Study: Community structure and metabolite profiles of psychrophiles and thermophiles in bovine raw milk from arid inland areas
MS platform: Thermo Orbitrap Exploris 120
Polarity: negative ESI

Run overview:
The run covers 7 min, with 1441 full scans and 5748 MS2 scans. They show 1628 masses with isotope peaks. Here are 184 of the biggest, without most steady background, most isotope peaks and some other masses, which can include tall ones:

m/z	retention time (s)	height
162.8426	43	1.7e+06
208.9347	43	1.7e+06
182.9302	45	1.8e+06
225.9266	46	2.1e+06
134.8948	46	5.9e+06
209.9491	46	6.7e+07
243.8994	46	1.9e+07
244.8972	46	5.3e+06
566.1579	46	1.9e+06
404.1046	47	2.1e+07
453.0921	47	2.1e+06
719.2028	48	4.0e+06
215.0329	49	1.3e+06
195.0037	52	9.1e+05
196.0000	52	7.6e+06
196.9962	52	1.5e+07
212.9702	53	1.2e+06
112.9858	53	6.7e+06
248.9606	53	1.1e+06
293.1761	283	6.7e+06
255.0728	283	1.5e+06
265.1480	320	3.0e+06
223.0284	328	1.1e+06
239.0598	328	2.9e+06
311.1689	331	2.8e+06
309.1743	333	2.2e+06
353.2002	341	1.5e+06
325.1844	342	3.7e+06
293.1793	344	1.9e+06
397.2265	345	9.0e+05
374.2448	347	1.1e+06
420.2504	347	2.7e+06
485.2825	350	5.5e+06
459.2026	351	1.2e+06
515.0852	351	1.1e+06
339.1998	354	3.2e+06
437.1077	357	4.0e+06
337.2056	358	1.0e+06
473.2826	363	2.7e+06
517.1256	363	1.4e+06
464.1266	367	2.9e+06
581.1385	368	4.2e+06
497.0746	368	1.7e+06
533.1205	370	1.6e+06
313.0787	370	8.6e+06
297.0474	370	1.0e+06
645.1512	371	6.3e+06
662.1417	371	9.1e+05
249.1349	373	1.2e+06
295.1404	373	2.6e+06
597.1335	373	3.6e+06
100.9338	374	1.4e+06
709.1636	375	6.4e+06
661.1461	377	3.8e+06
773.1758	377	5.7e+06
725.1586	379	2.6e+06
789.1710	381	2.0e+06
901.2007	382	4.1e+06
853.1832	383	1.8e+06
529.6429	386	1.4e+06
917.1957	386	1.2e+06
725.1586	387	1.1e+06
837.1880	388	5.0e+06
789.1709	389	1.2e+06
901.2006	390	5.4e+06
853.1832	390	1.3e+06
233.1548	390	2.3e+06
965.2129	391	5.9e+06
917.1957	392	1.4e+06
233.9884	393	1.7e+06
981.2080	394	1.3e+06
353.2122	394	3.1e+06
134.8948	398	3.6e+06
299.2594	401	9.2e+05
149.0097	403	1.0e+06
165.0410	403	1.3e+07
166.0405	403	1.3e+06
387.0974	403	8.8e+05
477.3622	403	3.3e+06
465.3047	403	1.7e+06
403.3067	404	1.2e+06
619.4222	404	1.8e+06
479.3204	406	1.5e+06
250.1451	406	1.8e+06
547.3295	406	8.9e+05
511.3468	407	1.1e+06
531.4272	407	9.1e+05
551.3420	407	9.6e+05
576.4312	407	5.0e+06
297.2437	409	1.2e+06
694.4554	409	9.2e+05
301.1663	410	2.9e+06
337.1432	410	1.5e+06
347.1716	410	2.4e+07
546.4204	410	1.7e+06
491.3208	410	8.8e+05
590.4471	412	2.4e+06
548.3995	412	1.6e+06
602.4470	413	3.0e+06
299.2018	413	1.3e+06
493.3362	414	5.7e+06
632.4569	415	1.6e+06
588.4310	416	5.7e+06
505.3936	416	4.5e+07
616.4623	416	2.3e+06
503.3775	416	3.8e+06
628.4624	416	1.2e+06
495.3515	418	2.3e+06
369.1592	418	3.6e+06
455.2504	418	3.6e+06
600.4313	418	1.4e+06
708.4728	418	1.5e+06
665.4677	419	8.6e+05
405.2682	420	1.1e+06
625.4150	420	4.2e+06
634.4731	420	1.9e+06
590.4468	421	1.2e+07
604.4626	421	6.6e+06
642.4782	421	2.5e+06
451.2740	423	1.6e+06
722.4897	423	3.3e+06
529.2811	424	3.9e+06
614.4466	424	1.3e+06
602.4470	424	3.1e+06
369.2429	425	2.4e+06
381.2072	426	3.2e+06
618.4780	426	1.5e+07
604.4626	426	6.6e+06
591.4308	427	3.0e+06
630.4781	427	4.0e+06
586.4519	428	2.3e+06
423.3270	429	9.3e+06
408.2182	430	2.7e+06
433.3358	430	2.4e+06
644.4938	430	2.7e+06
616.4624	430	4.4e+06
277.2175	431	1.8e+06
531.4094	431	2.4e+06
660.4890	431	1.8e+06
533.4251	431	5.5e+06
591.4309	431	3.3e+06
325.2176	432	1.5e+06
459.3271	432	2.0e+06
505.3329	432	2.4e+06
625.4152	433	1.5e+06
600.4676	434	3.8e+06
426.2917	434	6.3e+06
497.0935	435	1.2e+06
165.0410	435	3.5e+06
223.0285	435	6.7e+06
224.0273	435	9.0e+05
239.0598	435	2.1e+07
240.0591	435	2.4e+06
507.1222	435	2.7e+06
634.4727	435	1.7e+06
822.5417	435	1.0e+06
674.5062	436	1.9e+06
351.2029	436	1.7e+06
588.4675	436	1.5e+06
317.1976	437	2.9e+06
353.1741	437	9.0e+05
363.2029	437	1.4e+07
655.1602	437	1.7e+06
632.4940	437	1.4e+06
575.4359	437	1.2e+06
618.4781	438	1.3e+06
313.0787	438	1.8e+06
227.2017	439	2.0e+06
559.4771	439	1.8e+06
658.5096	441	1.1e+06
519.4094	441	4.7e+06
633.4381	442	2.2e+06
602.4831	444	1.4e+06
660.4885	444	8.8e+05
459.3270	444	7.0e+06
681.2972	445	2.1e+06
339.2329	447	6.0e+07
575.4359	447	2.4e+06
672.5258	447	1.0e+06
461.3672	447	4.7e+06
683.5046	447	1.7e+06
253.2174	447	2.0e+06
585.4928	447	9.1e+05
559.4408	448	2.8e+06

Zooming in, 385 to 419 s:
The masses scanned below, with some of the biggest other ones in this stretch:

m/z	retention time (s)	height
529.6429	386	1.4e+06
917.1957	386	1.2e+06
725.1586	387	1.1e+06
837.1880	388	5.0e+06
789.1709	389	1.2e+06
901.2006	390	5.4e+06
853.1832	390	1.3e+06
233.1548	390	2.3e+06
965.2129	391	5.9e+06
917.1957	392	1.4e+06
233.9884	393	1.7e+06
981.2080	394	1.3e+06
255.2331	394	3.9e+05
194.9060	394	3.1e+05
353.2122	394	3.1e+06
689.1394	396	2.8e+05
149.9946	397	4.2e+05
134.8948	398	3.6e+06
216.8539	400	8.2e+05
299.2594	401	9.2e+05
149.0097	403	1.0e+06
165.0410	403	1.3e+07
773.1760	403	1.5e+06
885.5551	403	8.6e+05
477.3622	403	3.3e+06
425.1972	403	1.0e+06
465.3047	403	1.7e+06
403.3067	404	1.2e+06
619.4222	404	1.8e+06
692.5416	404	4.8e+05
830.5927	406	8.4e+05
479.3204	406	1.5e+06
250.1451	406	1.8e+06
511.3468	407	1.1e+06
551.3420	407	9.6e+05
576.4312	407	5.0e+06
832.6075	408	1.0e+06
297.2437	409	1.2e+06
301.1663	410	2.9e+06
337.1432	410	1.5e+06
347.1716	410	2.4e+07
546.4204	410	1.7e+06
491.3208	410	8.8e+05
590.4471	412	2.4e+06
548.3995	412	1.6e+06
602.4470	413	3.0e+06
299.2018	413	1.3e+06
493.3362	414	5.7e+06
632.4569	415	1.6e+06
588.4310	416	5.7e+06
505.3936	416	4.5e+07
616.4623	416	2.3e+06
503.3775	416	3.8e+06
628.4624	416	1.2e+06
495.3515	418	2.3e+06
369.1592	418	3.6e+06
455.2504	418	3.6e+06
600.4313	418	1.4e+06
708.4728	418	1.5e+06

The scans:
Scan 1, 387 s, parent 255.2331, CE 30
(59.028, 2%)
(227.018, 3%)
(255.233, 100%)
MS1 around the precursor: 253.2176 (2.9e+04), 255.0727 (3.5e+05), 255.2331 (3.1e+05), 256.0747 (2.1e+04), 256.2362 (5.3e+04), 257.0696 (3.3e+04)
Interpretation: Composition C16H31O2-; not identified further. A better scan would help confirm this. The spectrum may be mixed.

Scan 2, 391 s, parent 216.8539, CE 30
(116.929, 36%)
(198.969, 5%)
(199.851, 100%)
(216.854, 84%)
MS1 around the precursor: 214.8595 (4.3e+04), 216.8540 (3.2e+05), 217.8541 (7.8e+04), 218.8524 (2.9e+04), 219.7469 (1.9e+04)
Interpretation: Likely inorganic or metal-containing ion. A better scan would help confirm this. Confidence 0.78.

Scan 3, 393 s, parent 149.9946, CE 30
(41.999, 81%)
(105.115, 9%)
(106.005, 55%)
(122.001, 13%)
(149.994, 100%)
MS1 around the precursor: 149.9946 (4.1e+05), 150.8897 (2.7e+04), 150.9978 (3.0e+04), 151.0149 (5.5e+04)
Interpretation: Ion C5N3O3-, likely [M-H]- of C5HN3O3; structure open.

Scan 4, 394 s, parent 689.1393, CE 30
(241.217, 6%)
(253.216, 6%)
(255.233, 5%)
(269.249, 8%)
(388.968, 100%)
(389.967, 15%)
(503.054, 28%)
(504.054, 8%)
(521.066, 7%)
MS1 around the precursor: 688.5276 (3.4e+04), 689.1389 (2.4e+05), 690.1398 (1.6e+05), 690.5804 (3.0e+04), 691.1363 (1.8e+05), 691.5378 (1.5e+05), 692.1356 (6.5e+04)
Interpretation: No confident match or formula.

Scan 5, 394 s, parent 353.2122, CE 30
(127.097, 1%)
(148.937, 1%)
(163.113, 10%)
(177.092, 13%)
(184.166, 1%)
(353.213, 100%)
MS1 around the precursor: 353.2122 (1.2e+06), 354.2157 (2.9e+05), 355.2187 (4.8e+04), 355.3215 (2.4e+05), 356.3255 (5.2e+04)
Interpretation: Ion C23H29O3-, likely [M-H]- of C23H30O3; structure open. Confidence 0.99. Class: Benzene and substituted derivatives.
Candidates for C23H30O3 [M-H]-, with the chance of each: Cc1cc(Cc2cc(C)cc(C(C)(C)C=O)c2O)c(O)c(C(C)(C)C)c1 (in silico) (10%); Cc1cc(C(C)(C)C)cc(Cc2cc(C(C)(C)C)cc(C=O)c2O)c1O (9%); Cc1cc(Cc2cc(C=O)cc(C(C)(C)C)c2O)c(O)c(C(C)(C)C)c1 (in silico) (4%); bis(3-tert-butyl-2-hydroxy-5-methylphenyl)methanone, Cc1cc(C(=O)c2cc(C)cc(C(C)(C)C)c2O)c(O)c(C(C)(C)C)c1 (3%); not listed (74%)
Fragment ions: m/z 353.213 C23H29O3- precursor; m/z 177.092 C11H13O2- (C12H16O lost); m/z 163.113 C11H15O- (C12H14O2 lost)

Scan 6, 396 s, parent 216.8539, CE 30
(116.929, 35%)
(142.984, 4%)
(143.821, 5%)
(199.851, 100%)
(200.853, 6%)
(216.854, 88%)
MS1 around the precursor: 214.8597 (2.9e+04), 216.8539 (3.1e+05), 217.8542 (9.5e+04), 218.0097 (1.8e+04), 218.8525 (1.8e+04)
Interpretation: Likely inorganic or metal-containing ion. Confidence 0.80.

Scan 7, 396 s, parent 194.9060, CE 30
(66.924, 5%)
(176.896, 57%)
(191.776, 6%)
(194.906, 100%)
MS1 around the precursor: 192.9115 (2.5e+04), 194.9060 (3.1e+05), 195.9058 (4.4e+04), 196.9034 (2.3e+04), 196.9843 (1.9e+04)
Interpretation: Likely inorganic or metal-containing ion. A better scan would help confirm this. Confidence 0.78.

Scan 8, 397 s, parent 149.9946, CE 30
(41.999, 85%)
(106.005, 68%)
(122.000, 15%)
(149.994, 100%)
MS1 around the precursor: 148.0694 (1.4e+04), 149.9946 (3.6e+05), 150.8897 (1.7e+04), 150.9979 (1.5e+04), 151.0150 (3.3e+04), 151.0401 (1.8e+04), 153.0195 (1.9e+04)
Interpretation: Ion C5N3O3-, likely [M-H]- of C5HN3O3; structure open.

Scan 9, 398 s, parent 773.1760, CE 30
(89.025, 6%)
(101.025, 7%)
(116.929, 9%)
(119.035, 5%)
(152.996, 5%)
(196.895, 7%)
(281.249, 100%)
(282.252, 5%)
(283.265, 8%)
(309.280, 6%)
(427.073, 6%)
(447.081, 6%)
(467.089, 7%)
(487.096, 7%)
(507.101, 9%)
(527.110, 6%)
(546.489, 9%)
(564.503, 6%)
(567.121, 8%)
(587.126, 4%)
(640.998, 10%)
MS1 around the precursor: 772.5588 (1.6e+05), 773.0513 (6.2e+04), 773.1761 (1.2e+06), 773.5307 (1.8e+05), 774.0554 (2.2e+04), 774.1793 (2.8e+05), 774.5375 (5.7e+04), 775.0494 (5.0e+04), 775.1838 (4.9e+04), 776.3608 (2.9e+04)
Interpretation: Unassigned.

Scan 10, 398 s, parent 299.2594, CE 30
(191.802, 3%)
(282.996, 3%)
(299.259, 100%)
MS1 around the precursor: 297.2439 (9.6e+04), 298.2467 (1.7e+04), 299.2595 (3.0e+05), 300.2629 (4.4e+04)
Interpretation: Composition C18H35O3-; not identified further. A better scan would help confirm this.

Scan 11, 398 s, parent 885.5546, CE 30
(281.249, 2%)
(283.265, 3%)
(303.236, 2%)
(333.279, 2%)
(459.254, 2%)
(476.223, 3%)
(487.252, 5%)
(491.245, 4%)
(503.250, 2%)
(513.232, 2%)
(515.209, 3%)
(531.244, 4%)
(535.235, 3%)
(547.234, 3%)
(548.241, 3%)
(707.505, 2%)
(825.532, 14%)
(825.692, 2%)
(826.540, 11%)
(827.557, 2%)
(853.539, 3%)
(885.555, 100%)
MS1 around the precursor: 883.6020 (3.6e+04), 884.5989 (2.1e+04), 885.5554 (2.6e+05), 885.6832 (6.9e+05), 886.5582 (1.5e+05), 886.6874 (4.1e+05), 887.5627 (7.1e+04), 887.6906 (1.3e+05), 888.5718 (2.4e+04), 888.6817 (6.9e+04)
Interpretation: Ion formula probably C55H73N4O6-. Confidence 0.81. Class: Tetrapyrroles and derivatives. The spectrum may be mixed.
Fragment ions: m/z 885.555 C55H73N4O6- precursor; m/z 825.532 C53H69N4O4- (C2H4O2 lost); m/z 547.234 C33H31N4O4-; m/z 535.235 C32H31N4O4-; m/z 515.209 C32H27N4O3-; m/z 503.250 C34H33NO3-•; m/z 476.223 C32H30NO3-; m/z 459.254 C30H35O4-; m/z 283.265 C18H35O2-; m/z 281.249 C18H33O2-

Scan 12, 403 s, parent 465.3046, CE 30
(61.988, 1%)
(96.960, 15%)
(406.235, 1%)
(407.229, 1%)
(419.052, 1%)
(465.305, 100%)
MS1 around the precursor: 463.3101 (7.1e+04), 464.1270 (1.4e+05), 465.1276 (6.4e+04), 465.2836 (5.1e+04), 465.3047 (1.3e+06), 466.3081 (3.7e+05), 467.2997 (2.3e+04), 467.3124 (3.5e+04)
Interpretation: [M-H]- of C27H46O4S; best candidate, uncertain: cholesterol sulfate, CC(C)CCCC(C)C1CCC2C3CC=C4CC(OS(=O)(=O)O)CCC4(C)C3CCC12C. Confidence 0.52.
Candidates for C27H46O4S [M-H]-, with the chance of each: cholesterol sulfate, CC(C)CCCC(C)C1CCC2C3CC=C4CC(OS(=O)(=O)O)CCC4(C)C3CCC12C (52%); CC(CCC(C)(C)C)C1CCC2C3CC=C4CC(OS(=O)(=O)O)CCC4(C)C3CCC12C (7%); CC(C)CCCC(C)C1CC2C3CC=C4CC(OS(=O)(=O)O)CCC4(C)C3CCC2(C)C1 (6%); CC(C)CCCC(C)C1CCC2C3CC=C4CCCC(OS(=O)(=O)O)C4(C)C3CCC12C (4%); not listed (31%)
Fragment ions: m/z 465.305 C27H45O4S- precursor; m/z 96.960 HO4S-

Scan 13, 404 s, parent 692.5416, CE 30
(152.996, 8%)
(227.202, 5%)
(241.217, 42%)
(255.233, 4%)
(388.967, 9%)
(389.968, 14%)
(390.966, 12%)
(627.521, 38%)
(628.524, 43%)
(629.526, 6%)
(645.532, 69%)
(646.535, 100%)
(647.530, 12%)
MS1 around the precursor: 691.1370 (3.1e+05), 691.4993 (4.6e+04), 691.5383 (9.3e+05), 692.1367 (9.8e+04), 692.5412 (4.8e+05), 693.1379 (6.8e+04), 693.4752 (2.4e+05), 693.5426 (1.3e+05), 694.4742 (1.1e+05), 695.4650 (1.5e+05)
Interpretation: Likely inorganic or metal-containing ion. Confidence 0.80.

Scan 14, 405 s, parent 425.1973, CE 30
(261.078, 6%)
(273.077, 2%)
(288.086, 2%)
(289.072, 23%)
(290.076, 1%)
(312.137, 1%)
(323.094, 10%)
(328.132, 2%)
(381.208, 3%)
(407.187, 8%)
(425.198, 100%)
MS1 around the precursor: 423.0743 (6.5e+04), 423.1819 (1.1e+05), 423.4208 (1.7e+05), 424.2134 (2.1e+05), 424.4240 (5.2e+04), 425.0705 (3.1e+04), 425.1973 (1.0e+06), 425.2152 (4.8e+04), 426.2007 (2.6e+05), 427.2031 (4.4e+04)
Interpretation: Ion C25H29O6-, likely [M-H]- of C25H30O6; structure open. Confidence 0.98.
Fragment ions: m/z 425.198 C25H29O6- precursor; m/z 407.187 C25H27O5- (H2O lost); m/z 381.208 C24H29O4- (CO2 lost); m/z 328.132 C19H20O5-•; m/z 323.094 C19H15O5- (C6H14O lost); m/z 289.072 C15H13O6- (C10H16 lost); m/z 273.077 C15H13O5- (C10H16O lost); m/z 261.078 C14H13O5- (C11H16O lost)

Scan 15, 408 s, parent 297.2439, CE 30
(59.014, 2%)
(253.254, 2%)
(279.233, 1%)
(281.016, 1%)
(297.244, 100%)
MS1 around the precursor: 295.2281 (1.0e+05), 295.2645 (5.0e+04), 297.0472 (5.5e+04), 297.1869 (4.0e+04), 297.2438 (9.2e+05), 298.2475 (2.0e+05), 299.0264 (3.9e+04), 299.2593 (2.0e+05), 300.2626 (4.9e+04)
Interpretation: Ion C18H33O3-, likely [M-H]- of C18H34O3; structure open. Confidence 0.72.
Candidates for C18H34O3 [M-H]-, with the chance of each: 5-Ketostearic acid, CCCCCCCCCCCCCC(=O)CCCC(=O)O (14%); 4-Oxooctadecanoic acid, CCCCCCCCCCCCCCC(=O)CCC(=O)O (8%); 18-oxooctadecanoic acid, O=CCCCCCCCCCCCCCCCCC(=O)O (8%); 17-Oxo-octadecanoic acid, CC(=O)CCCCCCCCCCCCCCCC(=O)O (6%); not listed (64%)
Fragment ions: m/z 297.244 C18H33O3- precursor; m/z 279.233 C18H31O2- (H2O lost); m/z 253.254 C17H33O- (CO2 lost); m/z 59.014 C2H3O2-

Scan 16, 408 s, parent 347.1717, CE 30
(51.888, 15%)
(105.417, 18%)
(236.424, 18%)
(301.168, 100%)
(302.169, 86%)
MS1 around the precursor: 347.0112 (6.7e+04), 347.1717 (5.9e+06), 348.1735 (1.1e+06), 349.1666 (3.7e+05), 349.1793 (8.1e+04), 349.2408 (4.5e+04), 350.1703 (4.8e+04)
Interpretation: Ion formula probably C16H27O8-. A better scan would help confirm this. Some main peaks are unassigned, so the spectrum may be mixed.

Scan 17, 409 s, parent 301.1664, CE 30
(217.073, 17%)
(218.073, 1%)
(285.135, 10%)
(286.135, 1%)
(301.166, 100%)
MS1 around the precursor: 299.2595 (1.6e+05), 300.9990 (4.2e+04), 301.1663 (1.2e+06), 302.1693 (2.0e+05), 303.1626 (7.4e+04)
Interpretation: Comes out with scan 16, and the two masses fit one molecule, C15H26O6, as [M+HCOO]- there and [M-H]- here. So this ion is probably C15H25O6-.
Fragment ions: m/z 301.166 C15H25O6- precursor; m/z 285.135 C14H21O6- (CH4 lost); m/z 217.073 C9H13O6- (C6H12 lost)

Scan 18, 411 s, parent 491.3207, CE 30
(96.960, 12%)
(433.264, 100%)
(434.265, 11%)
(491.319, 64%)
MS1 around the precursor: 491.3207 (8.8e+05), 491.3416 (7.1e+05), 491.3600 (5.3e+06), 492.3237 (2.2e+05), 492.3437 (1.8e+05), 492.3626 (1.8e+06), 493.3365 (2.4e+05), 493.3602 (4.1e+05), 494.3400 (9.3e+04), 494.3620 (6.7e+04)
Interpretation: Ion formula probably C29H47O4S-. This ion alone may not settle the call. Some main peaks are unassigned, so the spectrum may be mixed. The spectrum may be mixed.

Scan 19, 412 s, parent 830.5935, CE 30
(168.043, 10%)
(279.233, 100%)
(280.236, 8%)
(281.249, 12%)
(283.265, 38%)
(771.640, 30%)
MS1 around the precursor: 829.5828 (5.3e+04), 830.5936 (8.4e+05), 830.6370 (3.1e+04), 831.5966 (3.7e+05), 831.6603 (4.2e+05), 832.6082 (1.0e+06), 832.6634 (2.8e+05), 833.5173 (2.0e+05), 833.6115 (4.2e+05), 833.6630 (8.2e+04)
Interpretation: Composition C45H85NO10P-; not identified further. Confidence 0.99. Class: Glycerophospholipids.
Fragment ions: m/z 283.265 C18H35O2-; m/z 281.249 C18H33O2-; m/z 279.233 C18H31O2-; m/z 168.043 C4H11NO4P-

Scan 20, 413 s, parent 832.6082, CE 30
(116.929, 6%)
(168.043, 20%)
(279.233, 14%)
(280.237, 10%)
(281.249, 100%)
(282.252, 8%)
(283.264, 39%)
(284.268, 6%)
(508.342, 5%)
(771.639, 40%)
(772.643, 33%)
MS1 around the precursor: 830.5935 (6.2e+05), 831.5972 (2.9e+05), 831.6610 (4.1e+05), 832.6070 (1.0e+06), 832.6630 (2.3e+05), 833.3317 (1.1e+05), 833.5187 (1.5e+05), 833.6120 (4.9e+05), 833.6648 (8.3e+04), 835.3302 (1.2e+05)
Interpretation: Lipid PC 36:1 (C44H86NO8P, [M+HCOO]-); chains and positions are not fixed. Confidence 0.98.
Fragment ions: m/z 508.342 C25H51NO7P-; m/z 283.264 C18H35O2-; m/z 281.249 C18H33O2-; m/z 279.233 C18H31O2-; m/z 168.043 C4H11NO4P-

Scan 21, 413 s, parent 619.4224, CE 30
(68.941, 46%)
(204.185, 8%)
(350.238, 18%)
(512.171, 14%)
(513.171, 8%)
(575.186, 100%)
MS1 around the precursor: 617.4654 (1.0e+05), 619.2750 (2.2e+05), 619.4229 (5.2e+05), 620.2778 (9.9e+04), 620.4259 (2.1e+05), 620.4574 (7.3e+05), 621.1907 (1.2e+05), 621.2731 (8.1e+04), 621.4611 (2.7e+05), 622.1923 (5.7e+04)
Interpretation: Ion formula probably C36H59O8-. A better scan would help confirm this. Some main peaks are unassigned, so the spectrum may be mixed.

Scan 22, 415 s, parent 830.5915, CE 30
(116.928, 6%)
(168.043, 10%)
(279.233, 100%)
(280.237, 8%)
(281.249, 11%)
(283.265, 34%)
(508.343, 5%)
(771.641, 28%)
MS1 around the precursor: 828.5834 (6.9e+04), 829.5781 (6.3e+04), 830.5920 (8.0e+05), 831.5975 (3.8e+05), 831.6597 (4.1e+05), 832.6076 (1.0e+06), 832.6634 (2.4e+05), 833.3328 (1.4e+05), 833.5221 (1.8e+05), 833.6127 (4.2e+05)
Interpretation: Composition C45H85NO10P-; not identified further. Confidence 0.99. Class: Glycerophospholipids.
Fragment ions: m/z 508.343 C25H51NO7P-; m/z 283.265 C18H35O2-; m/z 281.249 C18H33O2-; m/z 279.233 C18H31O2-; m/z 168.043 C4H11NO4P-

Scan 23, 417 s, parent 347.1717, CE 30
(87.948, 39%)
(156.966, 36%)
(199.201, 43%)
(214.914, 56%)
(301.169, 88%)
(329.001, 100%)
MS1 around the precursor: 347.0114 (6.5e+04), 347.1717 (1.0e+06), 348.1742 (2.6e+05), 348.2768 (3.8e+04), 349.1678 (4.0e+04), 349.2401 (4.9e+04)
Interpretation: Ion formula probably C16H27O8-. A better scan would help confirm this.

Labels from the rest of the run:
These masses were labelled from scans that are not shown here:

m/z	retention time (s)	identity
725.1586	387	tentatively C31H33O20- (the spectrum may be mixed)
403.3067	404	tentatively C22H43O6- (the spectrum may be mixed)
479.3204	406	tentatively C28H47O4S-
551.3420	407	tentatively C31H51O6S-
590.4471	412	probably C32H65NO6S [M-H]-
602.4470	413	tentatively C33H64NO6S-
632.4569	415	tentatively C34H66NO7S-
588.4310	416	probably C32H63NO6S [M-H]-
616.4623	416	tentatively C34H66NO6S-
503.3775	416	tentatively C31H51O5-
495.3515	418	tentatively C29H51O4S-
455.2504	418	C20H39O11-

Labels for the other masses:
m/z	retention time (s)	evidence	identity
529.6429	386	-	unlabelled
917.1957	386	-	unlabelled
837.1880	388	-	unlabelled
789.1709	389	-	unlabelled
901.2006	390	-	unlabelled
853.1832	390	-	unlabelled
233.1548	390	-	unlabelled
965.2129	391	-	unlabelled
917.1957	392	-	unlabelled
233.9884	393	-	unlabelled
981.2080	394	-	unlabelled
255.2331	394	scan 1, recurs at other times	probably C16H31O2- (the spectrum may be mixed) (perhaps background, or a peak's tail)
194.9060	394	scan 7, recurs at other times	probably an inorganic or metal-containing ion (perhaps background, or a peak's tail)
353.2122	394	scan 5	probably C23H30O3 [M-H]-
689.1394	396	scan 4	unlabelled
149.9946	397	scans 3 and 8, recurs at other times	probably C5HN3O3 [M-H]- (perhaps background, or a peak's tail)
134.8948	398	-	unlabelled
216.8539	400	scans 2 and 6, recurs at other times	probably an inorganic or metal-containing ion (perhaps background, or a peak's tail)
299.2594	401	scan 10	probably C18H35O3-
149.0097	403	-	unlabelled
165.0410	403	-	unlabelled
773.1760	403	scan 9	unlabelled
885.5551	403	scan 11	tentatively C55H73N4O6- (the spectrum may be mixed)
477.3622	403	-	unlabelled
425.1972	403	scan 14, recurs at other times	probably C25H30O6 [M-H]- (perhaps background, or a peak's tail)
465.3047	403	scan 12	tentatively cholesterol sulfate, C27H46O4S [M-H]-
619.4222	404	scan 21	tentatively C36H59O8- (the spectrum may be mixed)
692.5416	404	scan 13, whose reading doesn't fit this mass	unlabelled
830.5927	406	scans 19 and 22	C45H85NO10P-
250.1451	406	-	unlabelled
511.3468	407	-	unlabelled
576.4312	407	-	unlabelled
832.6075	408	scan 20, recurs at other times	PC 36:1, C44H86NO8P [M+HCOO]- (perhaps background, or a peak's tail)
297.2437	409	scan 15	probably C18H34O3 [M-H]-
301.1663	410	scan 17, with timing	probably [M-H]- of the molecule that gives 347.1716 (tentatively C15H26O6)
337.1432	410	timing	probably [M+Cl]- of the molecule that gives 347.1716 (tentatively C15H26O6)
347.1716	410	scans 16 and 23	tentatively C16H27O8- (the spectrum may be mixed), which with 301.1663 and 337.1432 fits [M+HCOO]- of C15H26O6
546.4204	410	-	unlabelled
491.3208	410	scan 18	tentatively C29H47O4S- (the spectrum may be mixed)
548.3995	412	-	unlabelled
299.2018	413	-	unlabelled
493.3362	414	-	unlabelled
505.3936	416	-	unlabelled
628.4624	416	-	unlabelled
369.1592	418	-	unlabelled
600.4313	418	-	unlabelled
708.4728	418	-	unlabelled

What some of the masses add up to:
- At 410 s, 3 masses probably come from one molecule, C15H26O6: 347.1716 [M+HCOO]-, 301.1663 [M-H]- and 337.1432 [M+Cl]-.